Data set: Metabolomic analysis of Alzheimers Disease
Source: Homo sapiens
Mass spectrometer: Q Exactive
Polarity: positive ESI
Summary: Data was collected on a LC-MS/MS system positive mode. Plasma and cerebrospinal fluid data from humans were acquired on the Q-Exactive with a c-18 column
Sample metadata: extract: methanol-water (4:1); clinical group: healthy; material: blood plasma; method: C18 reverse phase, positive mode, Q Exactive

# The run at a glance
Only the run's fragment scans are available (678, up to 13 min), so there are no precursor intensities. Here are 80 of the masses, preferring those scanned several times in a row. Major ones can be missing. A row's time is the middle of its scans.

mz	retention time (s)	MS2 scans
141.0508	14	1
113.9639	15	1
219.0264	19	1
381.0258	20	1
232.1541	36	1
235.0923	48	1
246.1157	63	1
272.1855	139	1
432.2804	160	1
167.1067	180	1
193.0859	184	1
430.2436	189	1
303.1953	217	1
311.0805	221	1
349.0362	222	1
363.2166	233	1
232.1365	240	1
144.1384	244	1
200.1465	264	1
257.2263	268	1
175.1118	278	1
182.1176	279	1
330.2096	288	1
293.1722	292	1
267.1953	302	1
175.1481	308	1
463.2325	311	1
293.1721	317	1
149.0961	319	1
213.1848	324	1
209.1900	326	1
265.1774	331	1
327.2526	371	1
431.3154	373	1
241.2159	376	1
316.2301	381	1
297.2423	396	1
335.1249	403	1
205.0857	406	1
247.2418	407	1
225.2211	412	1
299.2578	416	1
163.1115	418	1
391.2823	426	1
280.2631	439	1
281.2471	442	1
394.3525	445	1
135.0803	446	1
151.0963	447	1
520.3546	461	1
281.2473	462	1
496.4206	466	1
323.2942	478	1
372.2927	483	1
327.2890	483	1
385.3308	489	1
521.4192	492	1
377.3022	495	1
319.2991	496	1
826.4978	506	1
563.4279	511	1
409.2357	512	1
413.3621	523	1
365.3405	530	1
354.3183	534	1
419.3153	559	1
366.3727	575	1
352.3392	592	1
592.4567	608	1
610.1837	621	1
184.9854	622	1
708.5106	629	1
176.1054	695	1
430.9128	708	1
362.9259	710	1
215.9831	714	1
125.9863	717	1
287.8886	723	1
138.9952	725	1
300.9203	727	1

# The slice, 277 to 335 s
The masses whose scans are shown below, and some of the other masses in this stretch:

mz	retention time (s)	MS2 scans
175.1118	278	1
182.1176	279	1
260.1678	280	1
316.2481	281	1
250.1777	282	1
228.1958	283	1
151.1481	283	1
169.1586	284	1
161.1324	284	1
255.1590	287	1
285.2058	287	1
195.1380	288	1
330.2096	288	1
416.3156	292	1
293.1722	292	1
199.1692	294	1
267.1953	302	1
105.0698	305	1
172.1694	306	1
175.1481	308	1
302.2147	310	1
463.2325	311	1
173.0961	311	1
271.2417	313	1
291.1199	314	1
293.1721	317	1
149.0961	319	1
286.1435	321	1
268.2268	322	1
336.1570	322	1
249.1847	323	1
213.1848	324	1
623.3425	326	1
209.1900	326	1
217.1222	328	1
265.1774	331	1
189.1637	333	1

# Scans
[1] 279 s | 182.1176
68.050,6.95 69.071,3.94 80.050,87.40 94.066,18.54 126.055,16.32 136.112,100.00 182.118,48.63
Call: Likely formula C10H15NO2 ([M+H]+, ion C10H16NO2+). Estimated probability 0.97. Likely class: Carboxylic acids and derivatives.
Structure candidates for C10H15NO2 [M+H]+, most likely first:
- 4-methyl-2-(1h-pyrrol-1-yl)pentanoic acid, CC(C)CC(C(=O)O)n1cccc1, p=24%
- 3-methyl-2-pyrrol-1-ylpentanoic acid, CCC(C)C(C(=O)O)n1cccc1, p=6%
- other, p=70%

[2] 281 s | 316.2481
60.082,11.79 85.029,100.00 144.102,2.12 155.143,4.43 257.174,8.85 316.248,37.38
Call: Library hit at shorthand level: CAR 10:0 | C17H33NO4 | [M+H]+. The spectrum gives chain length, not branching or attachment site.

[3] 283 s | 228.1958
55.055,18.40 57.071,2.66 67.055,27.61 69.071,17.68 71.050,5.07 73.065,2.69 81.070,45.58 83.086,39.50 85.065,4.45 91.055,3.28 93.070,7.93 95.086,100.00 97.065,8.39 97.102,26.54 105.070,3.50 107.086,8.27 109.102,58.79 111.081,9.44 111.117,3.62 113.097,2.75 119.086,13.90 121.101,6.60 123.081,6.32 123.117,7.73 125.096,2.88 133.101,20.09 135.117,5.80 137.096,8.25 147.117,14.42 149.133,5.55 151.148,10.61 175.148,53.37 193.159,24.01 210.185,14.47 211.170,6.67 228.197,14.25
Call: Ion formula C13H26NO2+; adduct and structure open. Estimated probability 1.00.

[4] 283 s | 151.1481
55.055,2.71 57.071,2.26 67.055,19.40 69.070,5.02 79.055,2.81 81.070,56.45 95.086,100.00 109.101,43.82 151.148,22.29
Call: Ion formula C11H19+; adduct and structure open. Estimated probability 1.00.

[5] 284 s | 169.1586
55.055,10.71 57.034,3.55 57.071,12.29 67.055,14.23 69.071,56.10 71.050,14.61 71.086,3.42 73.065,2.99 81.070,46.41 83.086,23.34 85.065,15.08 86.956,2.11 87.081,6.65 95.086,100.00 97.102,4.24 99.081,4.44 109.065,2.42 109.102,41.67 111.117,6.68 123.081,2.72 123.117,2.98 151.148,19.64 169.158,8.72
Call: Likely formula C11H20O ([M+H]+, ion C11H21O+). Estimated probability 0.85.
Structure candidates for C11H20O [M+H]+, most likely first:
- 4,8-Dimethylnona-3,7-dien-2-ol, CC(C)=CCCC(C)=CC(C)O, p=9%
- 5,7-dimethylnon-5-en-2-one, CCC(C)C=C(C)CCC(C)=O, p=7%
- 6,8-dimethylnon-5-en-2-one, CC(=O)CCC=C(C)CC(C)C, p=6%
- 5-methyldec-5-en-2-one, CCCCC=C(C)CCC(C)=O, p=6%
- other, p=72%

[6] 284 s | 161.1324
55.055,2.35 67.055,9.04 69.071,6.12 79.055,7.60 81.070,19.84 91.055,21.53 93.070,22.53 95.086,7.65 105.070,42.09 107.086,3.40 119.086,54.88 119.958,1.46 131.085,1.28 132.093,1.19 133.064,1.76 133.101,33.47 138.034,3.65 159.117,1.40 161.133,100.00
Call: Ion formula C12H17+; adduct and structure open. Estimated probability 0.99.

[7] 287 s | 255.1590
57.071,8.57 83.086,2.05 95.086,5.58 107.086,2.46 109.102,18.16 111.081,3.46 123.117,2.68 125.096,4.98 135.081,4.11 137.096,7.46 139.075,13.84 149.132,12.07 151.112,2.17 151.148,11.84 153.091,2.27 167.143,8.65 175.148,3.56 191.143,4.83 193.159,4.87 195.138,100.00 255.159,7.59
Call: Ion formula C14H23O4+; adduct and structure open. Estimated probability 0.99.

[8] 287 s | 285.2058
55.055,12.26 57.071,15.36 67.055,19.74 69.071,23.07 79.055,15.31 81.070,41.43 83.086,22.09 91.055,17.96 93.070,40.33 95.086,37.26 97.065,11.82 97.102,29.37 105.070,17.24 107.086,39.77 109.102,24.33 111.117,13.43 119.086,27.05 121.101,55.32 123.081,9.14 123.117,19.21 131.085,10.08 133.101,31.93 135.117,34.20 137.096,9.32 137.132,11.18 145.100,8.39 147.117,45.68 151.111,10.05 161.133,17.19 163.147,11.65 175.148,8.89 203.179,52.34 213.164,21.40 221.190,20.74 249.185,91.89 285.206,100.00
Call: Ion formula C16H29O4+; adduct and structure open. Estimated probability 1.00.

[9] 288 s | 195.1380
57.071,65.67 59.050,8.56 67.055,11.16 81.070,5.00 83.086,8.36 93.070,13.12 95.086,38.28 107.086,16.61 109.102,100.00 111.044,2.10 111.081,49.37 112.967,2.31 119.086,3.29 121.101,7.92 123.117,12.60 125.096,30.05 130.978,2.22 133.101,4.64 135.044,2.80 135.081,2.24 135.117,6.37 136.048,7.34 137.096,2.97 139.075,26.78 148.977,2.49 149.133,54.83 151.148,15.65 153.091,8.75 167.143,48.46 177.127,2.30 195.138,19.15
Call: Ion formula C12H19O2+; adduct and structure open. Estimated probability 1.00.

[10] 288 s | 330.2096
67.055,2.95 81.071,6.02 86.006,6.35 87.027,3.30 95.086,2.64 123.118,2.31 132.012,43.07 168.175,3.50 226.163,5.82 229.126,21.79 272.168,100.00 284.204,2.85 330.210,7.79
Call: Likely formula C17H31NO3S ([M+H]+, ion C17H32NO3S+). Estimated probability 0.98.

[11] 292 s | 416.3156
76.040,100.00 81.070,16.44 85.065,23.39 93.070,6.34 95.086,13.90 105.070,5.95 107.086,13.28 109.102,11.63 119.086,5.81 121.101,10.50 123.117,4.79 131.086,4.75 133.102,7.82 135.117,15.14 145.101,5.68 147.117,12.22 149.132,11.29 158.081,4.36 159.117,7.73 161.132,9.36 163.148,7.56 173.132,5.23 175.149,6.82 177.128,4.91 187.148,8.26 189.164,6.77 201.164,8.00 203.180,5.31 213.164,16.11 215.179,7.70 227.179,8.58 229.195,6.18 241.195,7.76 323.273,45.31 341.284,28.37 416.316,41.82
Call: Ion formula C26H42NO3+; adduct and structure open. Estimated probability 1.00. Likely class: Steroids and steroid derivatives.

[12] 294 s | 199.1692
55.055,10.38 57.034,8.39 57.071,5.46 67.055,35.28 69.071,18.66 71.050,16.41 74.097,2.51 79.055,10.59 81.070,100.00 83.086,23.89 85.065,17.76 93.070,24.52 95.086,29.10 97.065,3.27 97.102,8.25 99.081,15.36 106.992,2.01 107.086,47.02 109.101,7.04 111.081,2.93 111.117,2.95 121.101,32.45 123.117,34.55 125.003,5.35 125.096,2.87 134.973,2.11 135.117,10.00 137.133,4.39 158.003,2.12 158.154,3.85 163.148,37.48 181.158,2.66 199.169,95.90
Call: Ion formula C12H23O2+; adduct and structure open. Estimated probability 1.00.

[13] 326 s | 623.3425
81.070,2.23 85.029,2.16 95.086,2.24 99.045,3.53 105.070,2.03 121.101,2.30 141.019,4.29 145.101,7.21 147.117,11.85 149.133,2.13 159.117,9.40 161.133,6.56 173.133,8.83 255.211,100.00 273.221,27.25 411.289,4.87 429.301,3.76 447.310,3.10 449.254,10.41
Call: Likely formula C33H50O11 ([M+H]+, ion C33H51O11+). Estimated probability 0.94. Likely class: Steroids and steroid derivatives.
Structure candidates for C33H50O11 [M+H]+, most likely first:
- CC1C2C(CC3C4CCC5CC(OC6OC(C(=O)O)C(O)C(O)C6O)CCC5(C)C4CCC32C)OC12CCC(C(=O)O)CO2 (in silico), p=14%
- other, p=86%

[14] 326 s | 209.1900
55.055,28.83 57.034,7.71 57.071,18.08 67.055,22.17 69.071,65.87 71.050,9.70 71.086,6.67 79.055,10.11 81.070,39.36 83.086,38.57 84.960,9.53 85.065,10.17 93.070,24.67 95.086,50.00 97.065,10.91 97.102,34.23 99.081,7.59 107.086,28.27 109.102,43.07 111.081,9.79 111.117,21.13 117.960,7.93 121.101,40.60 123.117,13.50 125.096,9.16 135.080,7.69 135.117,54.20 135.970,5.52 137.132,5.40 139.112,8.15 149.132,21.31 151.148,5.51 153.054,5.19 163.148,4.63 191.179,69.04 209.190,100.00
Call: Ion formula C14H25O+; adduct and structure open. Estimated probability 1.00. Likely class: Fatty Acyls.

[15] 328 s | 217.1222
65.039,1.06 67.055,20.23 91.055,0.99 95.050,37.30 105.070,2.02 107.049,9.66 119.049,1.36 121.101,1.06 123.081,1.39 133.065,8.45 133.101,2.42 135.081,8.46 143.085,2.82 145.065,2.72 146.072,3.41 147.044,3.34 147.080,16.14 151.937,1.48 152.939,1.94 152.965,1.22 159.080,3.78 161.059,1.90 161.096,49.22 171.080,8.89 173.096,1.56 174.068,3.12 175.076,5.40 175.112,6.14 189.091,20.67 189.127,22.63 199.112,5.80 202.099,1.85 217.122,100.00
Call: Ion formula C14H17O2+; adduct and structure open. Estimated probability 0.99.

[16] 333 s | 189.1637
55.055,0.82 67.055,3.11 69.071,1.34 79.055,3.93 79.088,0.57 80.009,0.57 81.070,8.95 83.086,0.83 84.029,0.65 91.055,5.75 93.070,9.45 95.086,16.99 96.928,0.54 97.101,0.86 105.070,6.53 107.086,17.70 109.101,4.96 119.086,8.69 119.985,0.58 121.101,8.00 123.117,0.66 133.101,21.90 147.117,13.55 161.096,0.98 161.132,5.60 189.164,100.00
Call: Ion formula C14H21+; adduct and structure open. Estimated probability 1.00.

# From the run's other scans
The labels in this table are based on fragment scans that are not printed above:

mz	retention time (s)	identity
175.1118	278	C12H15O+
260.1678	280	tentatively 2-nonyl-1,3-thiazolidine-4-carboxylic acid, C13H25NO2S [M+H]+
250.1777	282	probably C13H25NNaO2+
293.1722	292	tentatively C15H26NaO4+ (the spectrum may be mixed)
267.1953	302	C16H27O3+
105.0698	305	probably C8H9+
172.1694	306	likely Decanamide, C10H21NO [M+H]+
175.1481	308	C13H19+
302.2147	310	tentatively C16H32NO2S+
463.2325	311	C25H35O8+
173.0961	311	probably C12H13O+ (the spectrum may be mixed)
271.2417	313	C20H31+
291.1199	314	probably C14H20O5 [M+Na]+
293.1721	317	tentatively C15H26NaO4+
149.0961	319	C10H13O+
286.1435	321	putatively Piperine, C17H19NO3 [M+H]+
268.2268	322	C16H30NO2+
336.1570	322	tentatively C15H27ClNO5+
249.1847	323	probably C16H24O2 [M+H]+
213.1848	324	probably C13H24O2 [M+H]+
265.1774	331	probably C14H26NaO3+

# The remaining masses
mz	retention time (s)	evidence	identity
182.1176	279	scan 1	probably C10H15NO2 [M+H]+
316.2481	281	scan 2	putatively CAR 10:0, C17H33NO4 [M+H]+
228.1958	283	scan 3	C13H26NO2+
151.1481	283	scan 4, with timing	probably [M+H-H2O]+ of the molecule that gives 169.1586 (C11H20O)
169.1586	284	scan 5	probably C11H20O [M+H]+
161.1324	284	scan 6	C12H17+
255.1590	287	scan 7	C14H23O4+
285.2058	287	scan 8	C16H29O4+
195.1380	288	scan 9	C12H19O2+
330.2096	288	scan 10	probably C17H31NO3S [M+H]+
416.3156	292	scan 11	C26H42NO3+
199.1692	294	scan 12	C12H23O2+
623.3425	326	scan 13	probably C33H50O11 [M+H]+
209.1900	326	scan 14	C14H25O+
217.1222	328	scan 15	C14H17O2+
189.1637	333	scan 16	C14H21+

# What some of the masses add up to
- At 284 s, 2 masses probably come from one molecule, C11H20O: 169.1586 [M+H]+ and 151.1481 [M+H-H2O]+.